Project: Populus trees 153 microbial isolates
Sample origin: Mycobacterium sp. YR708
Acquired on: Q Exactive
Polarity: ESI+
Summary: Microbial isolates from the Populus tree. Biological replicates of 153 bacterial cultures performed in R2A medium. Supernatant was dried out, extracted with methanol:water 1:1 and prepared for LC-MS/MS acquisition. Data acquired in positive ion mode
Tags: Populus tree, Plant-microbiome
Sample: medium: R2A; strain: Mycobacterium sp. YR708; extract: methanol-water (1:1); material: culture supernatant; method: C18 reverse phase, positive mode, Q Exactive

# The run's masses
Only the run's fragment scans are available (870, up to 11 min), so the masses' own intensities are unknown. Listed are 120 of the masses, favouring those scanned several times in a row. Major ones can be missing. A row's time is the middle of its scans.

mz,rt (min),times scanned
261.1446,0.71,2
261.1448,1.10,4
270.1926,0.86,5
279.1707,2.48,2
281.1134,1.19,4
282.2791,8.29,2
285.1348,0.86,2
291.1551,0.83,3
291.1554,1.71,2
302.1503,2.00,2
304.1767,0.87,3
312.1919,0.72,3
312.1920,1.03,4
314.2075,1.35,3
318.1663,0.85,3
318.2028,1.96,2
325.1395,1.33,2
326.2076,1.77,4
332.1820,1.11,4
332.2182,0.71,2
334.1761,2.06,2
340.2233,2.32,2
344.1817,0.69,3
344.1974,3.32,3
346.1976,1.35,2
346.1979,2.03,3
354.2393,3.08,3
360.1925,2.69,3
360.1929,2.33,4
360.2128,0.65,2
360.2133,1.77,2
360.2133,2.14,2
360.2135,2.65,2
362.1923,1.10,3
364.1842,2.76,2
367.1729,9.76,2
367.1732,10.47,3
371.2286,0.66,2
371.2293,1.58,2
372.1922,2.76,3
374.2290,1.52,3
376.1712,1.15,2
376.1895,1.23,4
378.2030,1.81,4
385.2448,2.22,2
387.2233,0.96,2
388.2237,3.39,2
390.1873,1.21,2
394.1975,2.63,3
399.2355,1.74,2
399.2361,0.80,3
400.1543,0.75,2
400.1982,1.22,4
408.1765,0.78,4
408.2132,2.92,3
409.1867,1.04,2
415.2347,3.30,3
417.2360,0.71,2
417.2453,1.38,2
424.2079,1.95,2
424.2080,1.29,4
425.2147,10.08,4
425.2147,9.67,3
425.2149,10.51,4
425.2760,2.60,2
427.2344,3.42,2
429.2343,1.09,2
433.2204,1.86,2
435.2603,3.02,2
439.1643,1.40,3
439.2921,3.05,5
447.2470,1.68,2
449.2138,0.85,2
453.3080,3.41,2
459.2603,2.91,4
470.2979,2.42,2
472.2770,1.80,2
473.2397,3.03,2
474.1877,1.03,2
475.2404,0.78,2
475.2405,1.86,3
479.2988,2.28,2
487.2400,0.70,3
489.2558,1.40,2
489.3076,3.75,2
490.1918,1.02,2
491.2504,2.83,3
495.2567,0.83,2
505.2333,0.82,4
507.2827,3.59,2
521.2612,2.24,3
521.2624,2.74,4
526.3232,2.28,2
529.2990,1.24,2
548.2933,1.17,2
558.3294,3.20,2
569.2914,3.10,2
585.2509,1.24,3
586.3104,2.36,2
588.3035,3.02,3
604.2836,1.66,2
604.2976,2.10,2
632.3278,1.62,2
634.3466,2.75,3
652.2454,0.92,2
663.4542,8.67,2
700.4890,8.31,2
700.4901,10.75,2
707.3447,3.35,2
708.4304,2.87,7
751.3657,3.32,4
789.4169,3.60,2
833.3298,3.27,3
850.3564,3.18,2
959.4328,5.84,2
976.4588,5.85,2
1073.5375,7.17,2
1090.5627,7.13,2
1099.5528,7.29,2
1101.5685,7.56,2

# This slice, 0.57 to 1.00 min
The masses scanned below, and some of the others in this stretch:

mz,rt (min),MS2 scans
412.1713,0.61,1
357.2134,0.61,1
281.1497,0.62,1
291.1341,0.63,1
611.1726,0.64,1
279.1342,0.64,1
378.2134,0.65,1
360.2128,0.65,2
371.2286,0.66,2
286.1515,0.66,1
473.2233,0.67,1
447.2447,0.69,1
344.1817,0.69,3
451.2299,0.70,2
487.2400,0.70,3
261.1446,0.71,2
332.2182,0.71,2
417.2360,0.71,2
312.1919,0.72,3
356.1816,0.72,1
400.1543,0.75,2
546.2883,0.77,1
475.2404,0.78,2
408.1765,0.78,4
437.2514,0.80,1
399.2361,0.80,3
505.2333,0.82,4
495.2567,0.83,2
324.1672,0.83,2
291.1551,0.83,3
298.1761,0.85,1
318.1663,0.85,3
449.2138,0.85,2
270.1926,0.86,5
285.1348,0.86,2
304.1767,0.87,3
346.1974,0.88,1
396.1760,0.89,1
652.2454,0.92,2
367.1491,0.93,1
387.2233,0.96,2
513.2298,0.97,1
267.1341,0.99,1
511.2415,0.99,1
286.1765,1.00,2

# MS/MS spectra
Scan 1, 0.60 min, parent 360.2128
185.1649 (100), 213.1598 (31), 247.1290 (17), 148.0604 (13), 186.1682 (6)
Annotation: Likely formula C16H29N3O6 ([M+H]+, ion C16H30N3O6+). (p = 1.00). Class: Polypeptides.
Peak formulas, by exact mass: 148.0604 C5H10NO4+; 185.1649 C10H21N2O+; 213.1598 C11H21N2O2+; 247.1290 C10H19N2O5+
Ranked candidates for C16H29N3O6 [M+H]+: Leu-Val-Glu, CC(C)CC(N)C(=O)NC(C(=O)NC(CCC(=O)O)C(=O)O)C(C)C 0.07; Ile-Val-Glu, CCC(C)C(N)C(=O)NC(C(=O)NC(CCC(=O)O)C(=O)O)C(C)C 0.05; none of these 0.88

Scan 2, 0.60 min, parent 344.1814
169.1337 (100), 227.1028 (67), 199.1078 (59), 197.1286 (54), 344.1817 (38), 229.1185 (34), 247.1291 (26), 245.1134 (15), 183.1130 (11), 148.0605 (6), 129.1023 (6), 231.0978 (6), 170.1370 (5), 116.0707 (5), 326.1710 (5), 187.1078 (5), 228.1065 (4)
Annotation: [M+H]+ of C15H25N3O6; a weak lead is Pro-Val-Glu, CC(C)C(NC(=O)C1CCCN1)C(=O)NC(CCC(=O)O)C(=O)O or something close to it. (p = 0.51).
Peak formulas, by exact mass: 116.0707 C5H10NO2+; 148.0605 C5H10NO4+; 169.1337 C9H17N2O+; 183.1130 C9H15N2O2+; 187.1078 C8H15N2O3+; 197.1286 C10H17N2O2+; 199.1078 C9H15N2O3+; 227.1028 C10H15N2O4+; 229.1185 C10H17N2O4+; 231.0978 C9H15N2O5+; 245.1134 C10H17N2O5+ (loss of C5H9NO); 247.1291 C10H19N2O5+ (loss of C5H7NO); 326.1710 C15H24N3O5+ (loss of H2O); 344.1817 C15H26N3O6+ (precursor)

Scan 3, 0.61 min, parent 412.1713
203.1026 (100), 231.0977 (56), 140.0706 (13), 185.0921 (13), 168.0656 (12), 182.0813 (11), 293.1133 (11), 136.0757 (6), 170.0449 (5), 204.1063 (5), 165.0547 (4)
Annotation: [M+H]+ of C18H25N3O8; a weak lead is Thr-Glu-Tyr, CC(O)C(N)C(=O)NC(CCC(=O)O)C(=O)NC(Cc1ccc(O)cc1)C(=O)O or something close to it. (p = 0.52).
Peak formulas, by exact mass: 136.0757 C8H10NO+; 140.0706 C7H10NO2+; 165.0547 C9H9O3+; 168.0656 C8H10NO3+; 170.0449 C7H8NO4+; 182.0813 C9H12NO3+; 185.0921 C8H13N2O3+; 203.1026 C8H15N2O4+; 231.0977 C9H15N2O5+; 293.1133 C14H17N2O5+
Ranked candidates for C18H25N3O8 [M+H]+: Thr-Glu-Tyr, CC(O)C(N)C(=O)NC(CCC(=O)O)C(=O)NC(Cc1ccc(O)cc1)C(=O)O 0.25; none of these 0.75

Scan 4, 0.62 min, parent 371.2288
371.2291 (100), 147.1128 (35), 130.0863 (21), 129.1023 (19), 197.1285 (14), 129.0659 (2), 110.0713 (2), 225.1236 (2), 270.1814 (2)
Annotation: Likely formula C17H30N4O5 ([M+H]+, ion C17H31N4O5+). (p = 0.97). Class: Polypeptides.
Peak formulas, by exact mass: 110.0713 C5H8N3+; 129.0659 C5H9N2O2+; 130.0863 C6H12NO2+; 147.1128 C6H15N2O2+; 197.1285 C10H17N2O2+; 225.1236 C11H17N2O3+; 270.1814 C13H24N3O3+; 371.2291 C17H31N4O5+ (precursor)
Ranked candidates for C17H30N4O5 [M+H]+: Pyroglutamylisoleucyllysine, CCC(C)C(NC(=O)C1CCC(=O)N1)C(=O)NC(CCCCN)C(=O)O 0.24; PyroGlu-Leu-Lys, CC(C)CC(NC(=O)C1CCC(=O)N1)C(=O)NC(CCCCN)C(=O)O 0.18; none of these 0.58

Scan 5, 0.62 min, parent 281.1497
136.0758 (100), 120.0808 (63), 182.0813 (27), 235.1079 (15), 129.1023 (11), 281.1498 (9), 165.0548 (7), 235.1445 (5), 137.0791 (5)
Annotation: Likely formula C14H20N2O4 ([M+H]+, ion C14H21N2O4+). (p = 0.94). Class: Carboxylic acids and derivatives.
Peak formulas, by exact mass: 136.0758 C8H10NO+; 165.0548 C9H9O3+; 182.0813 C9H12NO3+ (loss of C5H9NO); 235.1079 C12H15N2O3+ (loss of C2H6O); 235.1445 C13H19N2O2+ (loss of CH2O2); 281.1498 C14H21N2O4+ (precursor)
Ranked candidates for C14H20N2O4 [M+H]+: Val-Tyr, CC(C)C(N)C(=O)NC(Cc1ccc(O)cc1)C(=O)O 0.13; 2-(5-aminopentanoylamino)-3-(4-hydroxyphenyl)propanoic acid, NCCCCC(=O)NC(Cc1ccc(O)cc1)C(=O)O 0.09; Tyrosyl-Valine, CC(C)C(NC(=O)C(N)Cc1ccc(O)cc1)C(=O)O 0.06; none of these 0.72

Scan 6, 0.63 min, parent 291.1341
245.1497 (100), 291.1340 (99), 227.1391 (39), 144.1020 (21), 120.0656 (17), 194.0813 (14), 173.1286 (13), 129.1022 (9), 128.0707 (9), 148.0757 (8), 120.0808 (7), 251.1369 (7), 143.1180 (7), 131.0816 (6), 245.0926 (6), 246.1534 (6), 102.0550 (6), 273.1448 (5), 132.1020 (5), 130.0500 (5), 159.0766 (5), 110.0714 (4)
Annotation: Composition C15H19N2O4+; not identified further. A better scan would help confirm this.

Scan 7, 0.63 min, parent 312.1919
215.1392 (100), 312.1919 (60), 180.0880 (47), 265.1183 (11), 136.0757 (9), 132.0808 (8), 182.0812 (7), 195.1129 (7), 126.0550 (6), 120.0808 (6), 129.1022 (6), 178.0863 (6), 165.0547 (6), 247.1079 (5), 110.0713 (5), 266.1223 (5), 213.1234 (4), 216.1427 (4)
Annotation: Likely formula C15H25N3O4 ([M+H]+, ion C15H26N3O4+). (p = 0.97). Class: Polypeptides.
Peak formulas, by exact mass: 110.0713 C5H8N3+; 126.0550 C6H8NO2+; 132.0808 C9H10N+; 136.0757 C8H10NO+; 165.0547 C9H9O3+; 178.0863 C10H12NO2+; 182.0812 C9H12NO3+; 195.1129 C10H15N2O2+; 213.1234 C10H17N2O3+ (loss of C5H9NO); 215.1392 C10H19N2O3+ (loss of C5H7NO); 312.1919 C15H26N3O4+ (precursor)
Ranked candidates for C15H25N3O4 [M+H]+: Pro-Pro-Val, CC(C)C(NC(=O)C1CCCN1C(=O)C1CCCN1)C(=O)O 0.47; none of these 0.53

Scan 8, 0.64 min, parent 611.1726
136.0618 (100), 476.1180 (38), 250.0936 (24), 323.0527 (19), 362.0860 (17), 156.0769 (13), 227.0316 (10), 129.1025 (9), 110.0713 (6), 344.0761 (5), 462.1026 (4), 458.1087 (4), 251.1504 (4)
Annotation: [M+H]+ of C21H27N10O10P; a weak lead is COCC1OC(n2cnc3c(N)ncnc32)C(OP(=O)(O)OCC2OC(n3cnc4c(N)ncnc43)C(O)C2O)C1O or something close to it. (p = 0.52). Class: Purine nucleotides.
Peak formulas, by exact mass: 110.0713 C5H8N3+; 136.0618 C5H6N5+; 156.0769 C6H10N3O2+

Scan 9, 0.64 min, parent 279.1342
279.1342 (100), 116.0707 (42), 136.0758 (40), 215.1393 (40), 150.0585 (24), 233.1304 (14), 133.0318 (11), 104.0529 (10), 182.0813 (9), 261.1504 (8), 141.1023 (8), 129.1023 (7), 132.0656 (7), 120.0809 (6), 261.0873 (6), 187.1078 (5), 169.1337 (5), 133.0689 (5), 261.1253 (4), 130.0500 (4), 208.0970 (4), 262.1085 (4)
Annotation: [M+H]+ of C14H18N2O4; a weak lead is prolyltyrosine, O=C(O)C(Cc1ccc(O)cc1)NC(=O)C1CCCN1 or something close to it.

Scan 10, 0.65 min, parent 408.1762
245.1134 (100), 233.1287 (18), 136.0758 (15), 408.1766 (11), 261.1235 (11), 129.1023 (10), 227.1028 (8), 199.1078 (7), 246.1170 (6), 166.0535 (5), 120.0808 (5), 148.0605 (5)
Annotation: [M+H]+ of C19H25N3O7; a weak lead is Tyr-Pro-Glu, NC(Cc1ccc(O)cc1)C(=O)N1CCCC1C(=O)NC(CCC(=O)O)C(=O)O or something close to it. (p = 0.52).
Peak formulas, by exact mass: 136.0758 C8H10NO+; 148.0605 C5H10NO4+; 199.1078 C9H15N2O3+; 227.1028 C10H15N2O4+; 233.1287 C13H17N2O2+; 245.1134 C10H17N2O5+; 261.1235 C14H17N2O3+; 408.1766 C19H26N3O7+ (precursor)
Ranked candidates for C19H25N3O7 [M+H]+: Tyr-Pro-Glu, NC(Cc1ccc(O)cc1)C(=O)N1CCCC1C(=O)NC(CCC(=O)O)C(=O)O 0.34; none of these 0.66

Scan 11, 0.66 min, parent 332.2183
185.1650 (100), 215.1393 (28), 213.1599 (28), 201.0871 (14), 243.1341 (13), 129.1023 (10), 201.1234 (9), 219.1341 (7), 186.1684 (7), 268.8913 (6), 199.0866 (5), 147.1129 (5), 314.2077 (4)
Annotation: Likely formula C15H29N3O5 ([M+H]+, ion C15H30N3O5+). (p = 1.00).
Peak formulas, by exact mass: 147.1129 C6H15N2O2+; 185.1650 C10H21N2O+; 201.0871 C8H13N2O4+; 201.1234 C9H17N2O3+; 213.1599 C11H21N2O2+; 215.1393 C10H19N2O3+; 219.1341 C9H19N2O4+; 243.1341 C11H19N2O4+ (loss of C4H11NO); 314.2077 C15H28N3O4+ (loss of H2O)

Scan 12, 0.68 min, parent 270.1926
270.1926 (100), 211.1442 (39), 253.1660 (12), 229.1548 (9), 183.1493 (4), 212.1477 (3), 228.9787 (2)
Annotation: Likely formula C12H23N5O2 ([M+H]+, ion C12H24N5O2+). (p = 0.99). Class: Carboxylic acids and derivatives.
Peak formulas, by exact mass: 183.1493 C10H19N2O+ (loss of C2H5N3O); 211.1442 C11H19N2O2+ (loss of CH5N3); 253.1660 C12H21N4O2+ (loss of NH3); 270.1926 C12H24N5O2+ (precursor)
Ranked candidates for C12H23N5O2 [M+H]+: cyclo(L-Leu-Arg), CC(C)CC1NC(=O)C(CCCNC(=N)N)NC1=O 0.42; CCC(C)C1NC(=O)C(CCCNC(=N)N)NC1=O (in silico) 0.04; none of these 0.54

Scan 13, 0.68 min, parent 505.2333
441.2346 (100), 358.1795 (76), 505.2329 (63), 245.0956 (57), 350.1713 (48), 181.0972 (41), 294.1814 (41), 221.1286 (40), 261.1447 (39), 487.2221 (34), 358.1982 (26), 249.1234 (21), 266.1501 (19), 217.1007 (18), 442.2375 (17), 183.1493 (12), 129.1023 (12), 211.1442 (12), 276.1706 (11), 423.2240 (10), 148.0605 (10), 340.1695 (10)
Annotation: Likely formula C21H36N4O8S ([M+H]+, ion C21H37N4O8S+). (p = 0.97). Class: Polypeptides.
Peak formulas, by exact mass: 148.0605 C5H10NO4+; 181.0972 C9H13N2O2+; 183.1493 C10H19N2O+; 211.1442 C11H19N2O2+; 221.1286 C12H17N2O2+; 249.1234 C13H17N2O3+; 261.1447 C11H21N2O5+; 266.1501 C13H20N3O3+; 276.1706 C15H22N3O2+; 294.1814 C15H24N3O3+; 340.1695 C16H26N3O3S+; 350.1713 C17H24N3O5+; 358.1795 C16H28N3O4S+; 358.1982 C16H28N3O6+; 423.2240 C20H31N4O6+; 441.2346 C20H33N4O7+ (loss of CH4OS); 487.2221 C21H35N4O7S+ (loss of H2O); 505.2329 C21H37N4O8S+ (precursor)

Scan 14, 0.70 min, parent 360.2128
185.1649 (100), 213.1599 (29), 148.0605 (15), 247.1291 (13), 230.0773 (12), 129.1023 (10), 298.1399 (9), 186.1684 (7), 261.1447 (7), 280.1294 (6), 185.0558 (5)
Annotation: Likely formula C16H29N3O6 ([M+H]+, ion C16H30N3O6+). (p = 0.96). Class: Polypeptides.
Peak formulas, by exact mass: 148.0605 C5H10NO4+; 185.0558 C7H9N2O4+; 185.1649 C10H21N2O+; 213.1599 C11H21N2O2+; 230.0773 C8H12N3O5+; 247.1291 C10H19N2O5+; 261.1447 C11H21N2O5+ (loss of C5H9NO); 280.1294 C13H18N3O4+; 298.1399 C13H20N3O5+
Ranked candidates for C16H29N3O6 [M+H]+: Leu-Val-Glu, CC(C)CC(N)C(=O)NC(C(=O)NC(CCC(=O)O)C(=O)O)C(C)C 0.07; Ile-Val-Glu, CCC(C)C(N)C(=O)NC(C(=O)NC(CCC(=O)O)C(=O)O)C(C)C 0.05; none of these 0.88

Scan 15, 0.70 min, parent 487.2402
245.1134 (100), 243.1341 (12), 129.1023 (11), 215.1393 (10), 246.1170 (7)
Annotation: Composition C21H35N4O9+; not identified further. (p = 0.99).
Peak formulas, by exact mass: 215.1393 C10H19N2O3+; 243.1341 C11H19N2O4+; 245.1134 C10H17N2O5+

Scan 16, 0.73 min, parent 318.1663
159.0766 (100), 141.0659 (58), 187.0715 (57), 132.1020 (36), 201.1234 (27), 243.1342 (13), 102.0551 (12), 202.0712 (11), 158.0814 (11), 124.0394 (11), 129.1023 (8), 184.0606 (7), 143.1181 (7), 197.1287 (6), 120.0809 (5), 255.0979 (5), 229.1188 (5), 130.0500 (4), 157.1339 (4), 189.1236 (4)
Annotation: Likely formula C13H23N3O6 ([M+H]+, ion C13H24N3O6+). (p = 0.99).
Peak formulas, by exact mass: 102.0551 C4H8NO2+; 124.0394 C6H6NO2+; 130.0500 C5H8NO3+; 132.1020 C6H14NO2+; 141.0659 C6H9N2O2+; 143.1181 C7H15N2O+; 157.1339 C8H17N2O+; 158.0814 C7H12NO3+; 159.0766 C6H11N2O3+; 184.0606 C8H10NO4+; 187.0715 C7H11N2O4+; 189.1236 C8H17N2O3+; 197.1287 C10H17N2O2+; 201.1234 C9H17N2O3+; 202.0712 C8H12NO5+; 229.1188 C10H17N2O4+ (loss of C3H7NO2); 243.1342 C11H19N2O4+ (loss of C2H5NO2); 255.0979 C11H15N2O5+

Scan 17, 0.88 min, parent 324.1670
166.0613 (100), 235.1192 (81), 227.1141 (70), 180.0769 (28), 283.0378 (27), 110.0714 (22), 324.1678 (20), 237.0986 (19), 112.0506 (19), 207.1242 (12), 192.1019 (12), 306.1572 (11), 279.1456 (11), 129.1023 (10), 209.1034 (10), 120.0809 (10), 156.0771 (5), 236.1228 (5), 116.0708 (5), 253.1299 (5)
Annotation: [M+H]+ of C14H21N5O4; a weak lead is CC(NC(=O)C(Cc1cnc[nH]1)NC(=O)C1CCCN1)C(=O)O or something close to it. (p = 0.52). Class: Polypeptides.
Peak formulas, by exact mass: 110.0714 C5H8N3+; 112.0506 C4H6N3O+; 116.0708 C5H10NO2+; 156.0771 C6H10N3O2+; 166.0613 C7H8N3O2+; 180.0769 C8H10N3O2+; 192.1019 C11H14NO2+; 207.1242 C10H15N4O+; 209.1034 C9H13N4O2+; 227.1141 C9H15N4O3+ (loss of C5H7NO); 235.1192 C11H15N4O2+ (loss of C3H7NO2); 237.0986 C10H13N4O3+ (loss of C4H9NO); 253.1299 C11H17N4O3+ (loss of C3H5NO); 279.1456 C13H19N4O3+ (loss of CH3NO); 306.1572 C14H20N5O3+ (loss of H2O); 324.1678 C14H22N5O4+ (precursor)
Ranked candidates for C14H21N5O4 [M+H]+: CC(NC(=O)C(Cc1cnc[nH]1)NC(=O)C1CCCN1)C(=O)O 0.37; none of these 0.63

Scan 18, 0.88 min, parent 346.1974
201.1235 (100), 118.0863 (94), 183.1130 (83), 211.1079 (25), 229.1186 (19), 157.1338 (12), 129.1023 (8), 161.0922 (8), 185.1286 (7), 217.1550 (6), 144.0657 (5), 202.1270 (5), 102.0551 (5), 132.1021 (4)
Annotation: [M+H]+ of C15H27N3O6; a weak lead is Glu-Val-Val, CC(C)C(NC(=O)C(NC(=O)C(N)CCC(=O)O)C(C)C)C(=O)O or something close to it. (p = 0.56). Class: Polypeptides.
Peak formulas, by exact mass: 102.0551 C4H8NO2+; 118.0863 C5H12NO2+; 132.1021 C6H14NO2+; 144.0657 C6H10NO3+; 157.1338 C8H17N2O+; 161.0922 C6H13N2O3+; 183.1130 C9H15N2O2+; 185.1286 C9H17N2O2+; 201.1235 C9H17N2O3+; 211.1079 C10H15N2O3+; 217.1550 C10H21N2O3+; 229.1186 C10H17N2O4+

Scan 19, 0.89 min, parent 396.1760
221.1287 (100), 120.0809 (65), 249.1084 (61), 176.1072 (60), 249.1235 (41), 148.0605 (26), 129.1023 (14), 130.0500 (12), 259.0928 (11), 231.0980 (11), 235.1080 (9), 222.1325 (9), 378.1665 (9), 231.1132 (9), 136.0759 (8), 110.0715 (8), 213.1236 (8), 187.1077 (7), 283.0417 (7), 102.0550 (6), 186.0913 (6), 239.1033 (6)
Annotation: [M+H]+ of C18H25N3O7; a weak lead is Phe-Thr-Glu, CC(O)C(NC(=O)C(N)Cc1ccccc1)C(=O)NC(CCC(=O)O)C(=O)O or something close to it. (p = 0.52).
Peak formulas, by exact mass: 102.0550 C4H8NO2+; 110.0715 C5H8N3+; 130.0500 C5H8NO3+; 136.0759 C8H10NO+; 148.0605 C5H10NO4+; 176.1072 C11H14NO+; 186.0913 C12H12NO+; 187.1077 C8H15N2O3+; 213.1236 C10H17N2O3+; 221.1287 C12H17N2O2+; 231.0980 C9H15N2O5+; 231.1132 C13H15N2O2+; 235.1080 C12H15N2O3+; 239.1033 C11H15N2O4+; 249.1084 C9H17N2O6+; 249.1235 C13H17N2O3+; 259.0928 C10H15N2O6+; 378.1665 C18H24N3O6+ (loss of H2O)
Ranked candidates for C18H25N3O7 [M+H]+: Phe-Thr-Glu, CC(O)C(NC(=O)C(N)Cc1ccccc1)C(=O)NC(CCC(=O)O)C(=O)O 0.35; none of these 0.65

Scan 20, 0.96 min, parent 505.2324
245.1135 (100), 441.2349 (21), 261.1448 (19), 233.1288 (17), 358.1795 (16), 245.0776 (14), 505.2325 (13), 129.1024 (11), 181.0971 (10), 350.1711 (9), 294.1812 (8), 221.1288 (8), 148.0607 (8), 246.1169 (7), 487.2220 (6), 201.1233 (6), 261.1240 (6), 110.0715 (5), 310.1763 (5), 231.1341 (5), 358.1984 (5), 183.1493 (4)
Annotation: Likely formula C21H36N4O8S ([M+H]+, ion C21H37N4O8S+). A better scan would help confirm this. (p = 0.87).
Peak formulas, by exact mass: 110.0715 C5H8N3+; 148.0607 C5H10NO4+; 181.0971 C9H13N2O2+; 183.1493 C10H19N2O+; 201.1233 C9H17N2O3+; 221.1288 C12H17N2O2+; 231.1341 C10H19N2O4+; 233.1288 C13H17N2O2+; 245.0776 C9H13N2O6+; 245.1135 C10H17N2O5+; 261.1240 C14H17N2O3+; 261.1448 C11H21N2O5+; 294.1812 C15H24N3O3+; 310.1763 C15H24N3O4+; 350.1711 C17H24N3O5+; 358.1795 C16H28N3O4S+; 358.1984 C16H28N3O6+; 441.2349 C20H33N4O7+ (loss of CH4OS); 487.2220 C21H35N4O7S+ (loss of H2O); 505.2325 C21H37N4O8S+ (precursor)

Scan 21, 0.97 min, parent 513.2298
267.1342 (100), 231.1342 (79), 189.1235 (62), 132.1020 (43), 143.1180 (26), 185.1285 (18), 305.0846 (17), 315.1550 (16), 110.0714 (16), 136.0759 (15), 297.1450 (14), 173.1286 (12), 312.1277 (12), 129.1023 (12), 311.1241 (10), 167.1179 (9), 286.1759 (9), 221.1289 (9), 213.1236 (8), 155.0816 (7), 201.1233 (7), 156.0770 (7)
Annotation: Likely formula C20H36N2O13 ([M+H]+, ion C20H37N2O13+). (p = 0.77).
Peak formulas, by exact mass: 132.1020 C6H14NO2+; 136.0759 C8H10NO+; 143.1180 C7H15N2O+; 155.0816 C7H11N2O2+; 167.1179 C9H15N2O+; 173.1286 C8H17N2O2+; 185.1285 C9H17N2O2+; 189.1235 C8H17N2O3+; 201.1233 C9H17N2O3+; 213.1236 C10H17N2O3+; 221.1289 C12H17N2O2+; 231.1342 C10H19N2O4+; 267.1342 C13H19N2O4+; 315.1550 C14H23N2O6+

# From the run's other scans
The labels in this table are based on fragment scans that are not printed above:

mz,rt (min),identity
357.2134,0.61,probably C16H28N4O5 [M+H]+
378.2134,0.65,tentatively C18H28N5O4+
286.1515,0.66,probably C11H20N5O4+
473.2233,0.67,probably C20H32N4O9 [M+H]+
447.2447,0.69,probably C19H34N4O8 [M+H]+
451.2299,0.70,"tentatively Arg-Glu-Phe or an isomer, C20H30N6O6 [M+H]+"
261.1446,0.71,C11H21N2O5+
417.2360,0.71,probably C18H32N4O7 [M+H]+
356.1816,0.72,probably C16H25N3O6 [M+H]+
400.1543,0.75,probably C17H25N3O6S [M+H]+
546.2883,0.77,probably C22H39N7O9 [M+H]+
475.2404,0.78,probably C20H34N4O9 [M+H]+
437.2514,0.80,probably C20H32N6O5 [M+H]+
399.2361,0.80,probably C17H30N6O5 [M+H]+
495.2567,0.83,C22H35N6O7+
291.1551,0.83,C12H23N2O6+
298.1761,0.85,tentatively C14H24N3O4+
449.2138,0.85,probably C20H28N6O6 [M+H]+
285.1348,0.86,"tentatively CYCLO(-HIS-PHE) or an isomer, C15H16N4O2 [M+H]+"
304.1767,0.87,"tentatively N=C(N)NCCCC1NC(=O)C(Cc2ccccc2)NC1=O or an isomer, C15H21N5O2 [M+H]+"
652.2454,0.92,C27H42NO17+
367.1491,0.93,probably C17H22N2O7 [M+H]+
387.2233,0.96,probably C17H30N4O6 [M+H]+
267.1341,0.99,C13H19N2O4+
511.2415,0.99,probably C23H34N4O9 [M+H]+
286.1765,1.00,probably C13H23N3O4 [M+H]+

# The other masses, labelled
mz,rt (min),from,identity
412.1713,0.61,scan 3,"tentatively Thr-Glu-Tyr or an isomer, C18H25N3O8 [M+H]+"
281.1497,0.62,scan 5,probably C14H20N2O4 [M+H]+
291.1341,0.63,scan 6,probably C15H19N2O4+
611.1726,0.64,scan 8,"tentatively COCC1OC(n2cnc3c(N)ncnc32)C(OP(=O)(O)OCC2OC(n3cnc4c(N)ncnc43)C(O)C2O)C1O or an isomer, C21H27N10O10P [M+H]+"
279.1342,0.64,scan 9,"tentatively prolyltyrosine or an isomer, C14H18N2O4 [M+H]+"
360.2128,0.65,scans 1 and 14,probably C16H29N3O6 [M+H]+
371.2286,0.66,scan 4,probably C17H30N4O5 [M+H]+
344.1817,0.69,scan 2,"tentatively Pro-Val-Glu or an isomer, C15H25N3O6 [M+H]+"
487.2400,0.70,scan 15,C21H35N4O9+
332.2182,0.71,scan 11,probably C15H29N3O5 [M+H]+
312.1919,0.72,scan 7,probably C15H25N3O4 [M+H]+
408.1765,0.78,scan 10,"tentatively Tyr-Pro-Glu or an isomer, C19H25N3O7 [M+H]+"
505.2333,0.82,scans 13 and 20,probably C21H36N4O8S [M+H]+
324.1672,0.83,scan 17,"tentatively CC(NC(=O)C(Cc1cnc[nH]1)NC(=O)C1CCCN1)C(=O)O or an isomer, C14H21N5O4 [M+H]+"
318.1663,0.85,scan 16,probably C13H23N3O6 [M+H]+
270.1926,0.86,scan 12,probably C12H23N5O2 [M+H]+
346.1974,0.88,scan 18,"tentatively Glu-Val-Val or an isomer, C15H27N3O6 [M+H]+"
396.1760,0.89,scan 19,"tentatively Phe-Thr-Glu or an isomer, C18H25N3O7 [M+H]+"
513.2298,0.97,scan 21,probably C20H36N2O13 [M+H]+